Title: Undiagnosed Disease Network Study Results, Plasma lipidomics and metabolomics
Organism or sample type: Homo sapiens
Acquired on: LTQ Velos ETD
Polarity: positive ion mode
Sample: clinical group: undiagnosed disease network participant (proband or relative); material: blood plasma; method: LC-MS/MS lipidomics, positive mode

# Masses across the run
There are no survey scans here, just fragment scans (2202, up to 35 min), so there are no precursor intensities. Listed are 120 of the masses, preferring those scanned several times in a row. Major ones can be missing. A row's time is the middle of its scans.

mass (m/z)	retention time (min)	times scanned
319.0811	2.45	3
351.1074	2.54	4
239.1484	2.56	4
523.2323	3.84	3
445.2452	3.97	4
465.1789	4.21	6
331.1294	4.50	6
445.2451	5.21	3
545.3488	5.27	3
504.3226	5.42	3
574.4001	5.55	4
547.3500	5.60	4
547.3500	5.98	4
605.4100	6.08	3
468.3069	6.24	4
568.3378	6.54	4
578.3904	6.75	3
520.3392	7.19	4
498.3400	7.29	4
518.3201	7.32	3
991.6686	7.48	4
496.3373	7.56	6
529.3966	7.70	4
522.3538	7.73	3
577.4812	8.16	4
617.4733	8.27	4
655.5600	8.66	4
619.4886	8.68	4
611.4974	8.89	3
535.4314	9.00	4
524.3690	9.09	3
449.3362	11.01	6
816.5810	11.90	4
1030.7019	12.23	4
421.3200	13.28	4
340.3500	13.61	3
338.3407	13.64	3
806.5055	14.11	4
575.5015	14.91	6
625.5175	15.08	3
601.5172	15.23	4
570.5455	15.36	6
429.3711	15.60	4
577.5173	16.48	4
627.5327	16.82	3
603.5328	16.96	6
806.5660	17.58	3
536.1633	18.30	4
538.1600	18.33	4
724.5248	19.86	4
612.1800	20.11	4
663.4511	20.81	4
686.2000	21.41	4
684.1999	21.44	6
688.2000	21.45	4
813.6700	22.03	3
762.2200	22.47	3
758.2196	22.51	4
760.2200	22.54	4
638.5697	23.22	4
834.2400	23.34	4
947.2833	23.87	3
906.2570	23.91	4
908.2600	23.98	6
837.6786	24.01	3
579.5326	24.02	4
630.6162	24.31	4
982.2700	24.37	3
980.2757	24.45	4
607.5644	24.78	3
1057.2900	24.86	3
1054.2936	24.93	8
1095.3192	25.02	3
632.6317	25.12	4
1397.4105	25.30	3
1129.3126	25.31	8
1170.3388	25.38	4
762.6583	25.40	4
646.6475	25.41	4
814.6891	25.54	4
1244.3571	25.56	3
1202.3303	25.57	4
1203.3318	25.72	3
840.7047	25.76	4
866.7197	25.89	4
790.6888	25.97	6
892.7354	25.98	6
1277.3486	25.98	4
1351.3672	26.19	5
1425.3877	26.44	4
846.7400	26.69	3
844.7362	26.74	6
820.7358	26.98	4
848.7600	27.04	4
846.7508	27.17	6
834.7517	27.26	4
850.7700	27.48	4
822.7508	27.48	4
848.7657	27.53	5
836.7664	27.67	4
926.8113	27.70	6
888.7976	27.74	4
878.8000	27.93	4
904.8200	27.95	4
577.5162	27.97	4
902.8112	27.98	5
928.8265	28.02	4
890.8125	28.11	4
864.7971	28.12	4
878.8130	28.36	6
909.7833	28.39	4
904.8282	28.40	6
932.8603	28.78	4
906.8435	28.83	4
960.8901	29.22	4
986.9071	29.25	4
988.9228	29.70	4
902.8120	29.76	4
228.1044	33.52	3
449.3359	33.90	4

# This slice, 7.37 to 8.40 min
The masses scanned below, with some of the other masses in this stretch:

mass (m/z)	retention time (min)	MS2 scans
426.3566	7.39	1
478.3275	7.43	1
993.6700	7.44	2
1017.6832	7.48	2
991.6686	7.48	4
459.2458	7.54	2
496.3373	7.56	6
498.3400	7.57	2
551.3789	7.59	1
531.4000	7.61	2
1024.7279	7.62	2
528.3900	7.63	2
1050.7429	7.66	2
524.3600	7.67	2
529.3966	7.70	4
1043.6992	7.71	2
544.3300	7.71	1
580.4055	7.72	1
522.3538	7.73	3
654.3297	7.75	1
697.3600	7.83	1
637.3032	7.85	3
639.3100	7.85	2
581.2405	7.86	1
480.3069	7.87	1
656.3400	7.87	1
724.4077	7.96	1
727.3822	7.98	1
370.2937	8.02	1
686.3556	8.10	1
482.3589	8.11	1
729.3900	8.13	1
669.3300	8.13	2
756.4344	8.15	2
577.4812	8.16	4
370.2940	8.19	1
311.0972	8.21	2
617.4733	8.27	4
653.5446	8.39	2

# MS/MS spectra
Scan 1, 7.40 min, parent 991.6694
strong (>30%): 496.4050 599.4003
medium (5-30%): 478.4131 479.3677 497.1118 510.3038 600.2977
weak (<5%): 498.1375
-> The ion is C48H101N2O14P2+. This scan alone may not settle the call.

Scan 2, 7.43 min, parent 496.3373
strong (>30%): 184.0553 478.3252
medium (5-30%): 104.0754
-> The ion is C24H51NO7P+. This ion alone may not settle the call.

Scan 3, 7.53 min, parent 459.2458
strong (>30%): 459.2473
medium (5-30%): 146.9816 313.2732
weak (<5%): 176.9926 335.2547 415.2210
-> [M+Na]+ of C21H41O7P; a weak lead is C=COP(=O)(O)OCC(O)COC(=O)CCCCCCCCCCCCCCC or something close to it. Class: Glycerophospholipids.
Peak assignments: 459.2473: C21H41NaO7P+ precursor; 415.2210: C19H37NaO6P+ (loss of C2H4O); 313.2732: C19H37O3+ (loss of C2H4NaO4P); 146.9816: C2H5NaO4P+
Ranked candidates for C21H41O7P [M+Na]+: C=COP(=O)(O)OCC(O)COC(=O)CCCCCCCCCCCCCCC (0.25); CCCCCCCCCCCCCCCC(=O)OCC(O)COP1(=O)OCCO1 (in silico) (0.10); something else (0.65)

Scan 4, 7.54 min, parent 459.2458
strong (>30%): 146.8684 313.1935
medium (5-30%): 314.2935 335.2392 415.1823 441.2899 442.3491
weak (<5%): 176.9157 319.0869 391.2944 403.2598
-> Ion formula probably C21H41NaO7P+. This scan alone may not settle the call.

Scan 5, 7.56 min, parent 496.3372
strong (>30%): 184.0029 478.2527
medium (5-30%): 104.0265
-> Ion formula probably C24H51NO7P+. This scan alone may not settle the call. Some main peaks are unassigned, so the spectrum may be mixed.

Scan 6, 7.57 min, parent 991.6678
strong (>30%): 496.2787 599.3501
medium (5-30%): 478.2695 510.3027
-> The ion is C48H101N2O14P2+. This scan alone may not settle the call.

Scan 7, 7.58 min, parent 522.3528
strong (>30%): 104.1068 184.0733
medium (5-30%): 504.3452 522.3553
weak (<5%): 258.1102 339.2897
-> LPC 18:1, C26H52NO7P, [M+H]+; lysophosphatidylcholine by its class-specific fragments. The chain is known only by its carbons and double bonds.
Peak assignments: 522.3553: C26H53NO7P+ precursor; 504.3452: C26H51NO6P+ (loss of H2O); 184.0733: C5H15NO4P+; 104.1068: C5H14NO+

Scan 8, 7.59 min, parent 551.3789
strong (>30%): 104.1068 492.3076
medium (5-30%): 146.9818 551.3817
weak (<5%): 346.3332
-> Mass differences fit C3H9N to 492.3076. Small ions: 104.1068 C5H14NO+. Commonly read as 104.1068 (choline), though other structures fit.

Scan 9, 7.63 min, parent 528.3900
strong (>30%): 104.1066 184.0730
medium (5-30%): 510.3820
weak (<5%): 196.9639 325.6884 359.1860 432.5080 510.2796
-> Ranked ion formulas (unconfirmed): C26H60NO5P2+ 0.16. Mass differences fit H2O to 510.3820. Small ions: 104.1066 C5H14NO+. Commonly read as 104.1066 (choline), though other structures fit.

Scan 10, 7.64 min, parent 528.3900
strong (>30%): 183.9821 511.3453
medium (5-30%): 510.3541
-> Ion formula probably C29H54NO7+. This scan alone may not settle the call.

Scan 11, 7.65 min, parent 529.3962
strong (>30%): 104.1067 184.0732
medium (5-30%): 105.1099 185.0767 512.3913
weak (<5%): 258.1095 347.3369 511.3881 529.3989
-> Ranked ion formulas (unconfirmed): C25H58N2O7P+ 0.28. Small ions: 104.1067 C5H14NO+. Commonly read as 104.1067 (choline), though other structures fit.

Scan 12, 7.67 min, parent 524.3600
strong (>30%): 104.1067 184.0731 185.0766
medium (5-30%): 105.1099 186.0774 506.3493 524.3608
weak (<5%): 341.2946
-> Ion formula probably C26H53NO7P+. The selected precursor is its M+2 isotope peak.

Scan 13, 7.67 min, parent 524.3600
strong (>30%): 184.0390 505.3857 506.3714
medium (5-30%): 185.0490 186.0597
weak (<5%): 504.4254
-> Ion formula probably C26H53NO7P+. The selected precursor is its M+2 isotope peak.

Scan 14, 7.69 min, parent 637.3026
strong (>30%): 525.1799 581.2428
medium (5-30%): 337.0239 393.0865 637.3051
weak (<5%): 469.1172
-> Ranked ion formulas (unconfirmed): C29H49O15+ 0.72. Top candidate: [M+H]+ of C29H48O15. Assuming C29H49O15+: assigned product ions: 581.2428 C25H41O15+, 525.1799 C21H33O15+, 393.0865 C11H21O15+. Mass differences fit C4H8 to 581.2428.

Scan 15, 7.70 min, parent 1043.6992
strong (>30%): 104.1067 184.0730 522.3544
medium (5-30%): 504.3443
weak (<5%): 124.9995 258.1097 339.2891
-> Elutes with scan 7, and together they fit one molecule, C26H52NO7P, as [M+H]+ there and [2M+H]+ here. That would make the ion C52H105N2O14P2+.
Peak assignments: 184.0730: C5H15NO4P+; 104.1067: C5H14NO+

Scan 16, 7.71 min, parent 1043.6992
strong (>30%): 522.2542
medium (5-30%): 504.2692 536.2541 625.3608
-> Appears at about the same time as scan 7, and together they fit one molecule, C26H52NO7P, as [M+H]+ there and [2M+H]+ here. So this ion is probably C52H105N2O14P2+.

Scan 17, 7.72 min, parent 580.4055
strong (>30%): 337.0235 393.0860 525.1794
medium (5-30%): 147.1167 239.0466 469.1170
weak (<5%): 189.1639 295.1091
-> Ion formula probably C28H59N3O7P+. This scan alone may not settle the call. Some main peaks are unassigned, so the spectrum may be mixed.

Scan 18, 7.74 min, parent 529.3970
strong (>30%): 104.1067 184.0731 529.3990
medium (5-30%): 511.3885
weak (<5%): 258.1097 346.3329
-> Ranked ion formulas (unconfirmed): C25H58N2O7P+ 0.25. Mass differences fit H2O to 511.3885. Small ions: 104.1067 C5H14NO+. Commonly read as 104.1067 (choline), though other structures fit.

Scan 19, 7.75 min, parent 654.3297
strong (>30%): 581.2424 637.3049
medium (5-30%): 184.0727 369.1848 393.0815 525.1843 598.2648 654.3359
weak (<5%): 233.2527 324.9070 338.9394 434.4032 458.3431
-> Ion formula probably C33H54NO8P2+.
Peak assignments: 654.3359: C33H54NO8P2+ precursor; 637.3049: C33H51O8P2+ (loss of NH3); 598.2648: C29H46NO8P2+ (loss of C4H8); 581.2424: C29H43O8P2+ (loss of C4H11N); 184.0727: C5H15NO4P+
Ranked candidates for C33H50O8P2 [M+NH4]+: CC(C)(C)c1ccc(OP2(=O)OCC3(CO2)COP(=O)(Oc2ccc(C(C)(C)C)cc2C(C)(C)C)OC3)c(C(C)(C)C)c1 (0.33); something else (0.67)

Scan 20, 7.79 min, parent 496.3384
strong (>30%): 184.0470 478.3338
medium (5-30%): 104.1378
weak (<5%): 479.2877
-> The ion is C24H51NO7P+. Possibly formed in the source.

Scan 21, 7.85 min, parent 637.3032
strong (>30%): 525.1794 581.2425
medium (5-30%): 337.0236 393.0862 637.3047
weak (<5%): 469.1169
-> Ion formula probably C33H51O8P2+. This ion alone may not settle the call.
Peak assignments: 637.3047: C33H51O8P2+ precursor; 581.2425: C29H43O8P2+ (loss of C4H8); 525.1794: C25H35O8P2+ (loss of C8H16); 393.0862: C15H23O8P2+

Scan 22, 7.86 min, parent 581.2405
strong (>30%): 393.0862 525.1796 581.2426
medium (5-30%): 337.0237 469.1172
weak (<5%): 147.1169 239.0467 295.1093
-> Mass differences fit C4H8 to 525.1796. Small ions: 147.1169 C11H15+.

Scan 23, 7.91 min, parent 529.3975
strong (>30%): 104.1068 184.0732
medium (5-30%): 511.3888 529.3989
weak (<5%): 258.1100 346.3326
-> Ranked ion formulas (unconfirmed): C32H53N2O4+ 0.83. Top candidate: [M+H]+ of C32H52N2O4. Assuming C32H53N2O4+: assigned ions: 511.3888 C32H51N2O3+, 104.1068 C5H14NO+. Mass differences fit H2O to 511.3888.

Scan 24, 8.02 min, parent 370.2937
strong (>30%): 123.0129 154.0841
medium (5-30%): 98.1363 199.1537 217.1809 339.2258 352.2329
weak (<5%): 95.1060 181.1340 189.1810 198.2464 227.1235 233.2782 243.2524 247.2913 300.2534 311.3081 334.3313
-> Ion formula probably C21H40NO4+. This scan alone may not settle the call. Some main peaks are unassigned, so the spectrum may be mixed.

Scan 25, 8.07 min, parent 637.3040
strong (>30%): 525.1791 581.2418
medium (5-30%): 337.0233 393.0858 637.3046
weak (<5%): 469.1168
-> Ion formula probably C33H51O8P2+. This ion alone may not settle the call.
Peak assignments: 637.3046: C33H51O8P2+ precursor; 581.2418: C29H43O8P2+ (loss of C4H8); 525.1791: C25H35O8P2+ (loss of C8H16); 393.0858: C15H23O8P2+; 337.0233: C11H15O8P2+

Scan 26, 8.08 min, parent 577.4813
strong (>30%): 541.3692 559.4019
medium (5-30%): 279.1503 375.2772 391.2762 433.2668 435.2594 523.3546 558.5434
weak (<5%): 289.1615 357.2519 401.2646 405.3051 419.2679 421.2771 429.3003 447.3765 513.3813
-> The ion is C36H65O5+. This scan alone may not settle the call. Some main peaks are unassigned, so the spectrum may be mixed.

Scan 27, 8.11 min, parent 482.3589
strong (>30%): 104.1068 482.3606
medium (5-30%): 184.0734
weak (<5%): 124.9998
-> Probably LPC O-16:0, C24H52NO6P, as [M+H]+.
Peak assignments: 482.3606: C24H53NO6P+ precursor; 184.0734: C5H15NO4P+; 124.9998: C2H6O4P+; 104.1068: C5H14NO+

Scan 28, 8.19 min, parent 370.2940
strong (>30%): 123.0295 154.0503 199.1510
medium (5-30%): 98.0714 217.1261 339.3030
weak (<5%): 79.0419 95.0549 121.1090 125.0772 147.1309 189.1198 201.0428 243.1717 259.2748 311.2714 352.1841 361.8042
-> Ion formula probably C21H40NO4+. This scan alone may not settle the call.

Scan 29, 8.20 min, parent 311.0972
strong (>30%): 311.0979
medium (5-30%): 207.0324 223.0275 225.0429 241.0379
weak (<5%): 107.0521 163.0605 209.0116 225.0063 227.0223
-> Reads as siloxane background ion.

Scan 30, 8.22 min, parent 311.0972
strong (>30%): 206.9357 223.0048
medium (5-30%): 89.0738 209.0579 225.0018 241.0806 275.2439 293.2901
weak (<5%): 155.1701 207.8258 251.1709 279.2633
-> Reads as siloxane background ion. This scan alone may not settle the call.

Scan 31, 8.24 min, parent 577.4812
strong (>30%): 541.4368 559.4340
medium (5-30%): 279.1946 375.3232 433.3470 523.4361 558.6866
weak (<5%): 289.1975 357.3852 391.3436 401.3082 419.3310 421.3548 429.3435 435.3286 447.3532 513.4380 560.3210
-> The ion is C36H65O5+. This scan alone may not settle the call. Some main peaks are unassigned, so the spectrum may be mixed.

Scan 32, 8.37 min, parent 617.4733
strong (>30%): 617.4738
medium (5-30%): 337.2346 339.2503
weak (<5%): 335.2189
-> Ion formula probably C36H66NaO6+.
Peak assignments: 617.4738: C36H66NaO6+ precursor; 339.2503: C18H36NaO4+; 337.2346: C18H34NaO4+; 335.2189: C18H32NaO4+

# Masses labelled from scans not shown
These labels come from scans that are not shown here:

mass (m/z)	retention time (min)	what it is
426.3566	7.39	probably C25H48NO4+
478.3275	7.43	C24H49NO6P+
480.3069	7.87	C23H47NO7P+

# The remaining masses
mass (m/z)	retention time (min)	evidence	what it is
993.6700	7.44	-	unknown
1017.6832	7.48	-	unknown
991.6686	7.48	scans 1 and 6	probably C48H101N2O14P2+
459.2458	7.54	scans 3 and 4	tentatively C=COP(=O)(O)OCC(O)COC(=O)CCCCCCCCCCCCCCC or an isomer, C21H41O7P [M+Na]+
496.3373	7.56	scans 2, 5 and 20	probably C24H51NO7P+
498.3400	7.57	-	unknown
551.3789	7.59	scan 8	unknown
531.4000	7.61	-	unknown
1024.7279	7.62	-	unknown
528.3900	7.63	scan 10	tentatively C29H54NO7+
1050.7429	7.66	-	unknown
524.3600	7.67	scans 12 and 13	perhaps an isotope peak of C26H53NO7P+
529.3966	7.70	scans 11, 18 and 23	unknown
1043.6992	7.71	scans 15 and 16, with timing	probably [2M+H]+ of the molecule that gives 522.3538 (LPC 18:1)
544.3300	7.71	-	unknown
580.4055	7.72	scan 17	tentatively C28H59N3O7P+ (the spectrum may be mixed)
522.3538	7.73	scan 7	LPC 18:1, C26H52NO7P [M+H]+
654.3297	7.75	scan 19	tentatively C33H54NO8P2+
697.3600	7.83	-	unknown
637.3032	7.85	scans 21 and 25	tentatively C33H51O8P2+
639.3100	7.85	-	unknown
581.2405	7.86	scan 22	unknown
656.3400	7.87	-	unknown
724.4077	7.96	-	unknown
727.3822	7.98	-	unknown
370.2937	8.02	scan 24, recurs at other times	tentatively C21H40NO4+ (the spectrum may be mixed) (perhaps background, or a peak's tail)
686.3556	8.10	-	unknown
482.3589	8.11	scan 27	likely LPC O-16:0, C24H52NO6P [M+H]+
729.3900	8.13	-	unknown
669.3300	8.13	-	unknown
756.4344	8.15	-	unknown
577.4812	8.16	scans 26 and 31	probably C36H65O5+ (the spectrum may be mixed)
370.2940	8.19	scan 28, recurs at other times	tentatively C21H40NO4+ (perhaps background, or a peak's tail)
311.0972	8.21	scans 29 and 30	probably a siloxane background ion
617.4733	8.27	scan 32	tentatively C36H66NaO6+
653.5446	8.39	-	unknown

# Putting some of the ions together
- At 7.73 min, 2 masses probably come from one molecule, LPC 18:1 (C26H52NO7P): 522.3538 [M+H]+ and 1043.6992 [2M+H]+.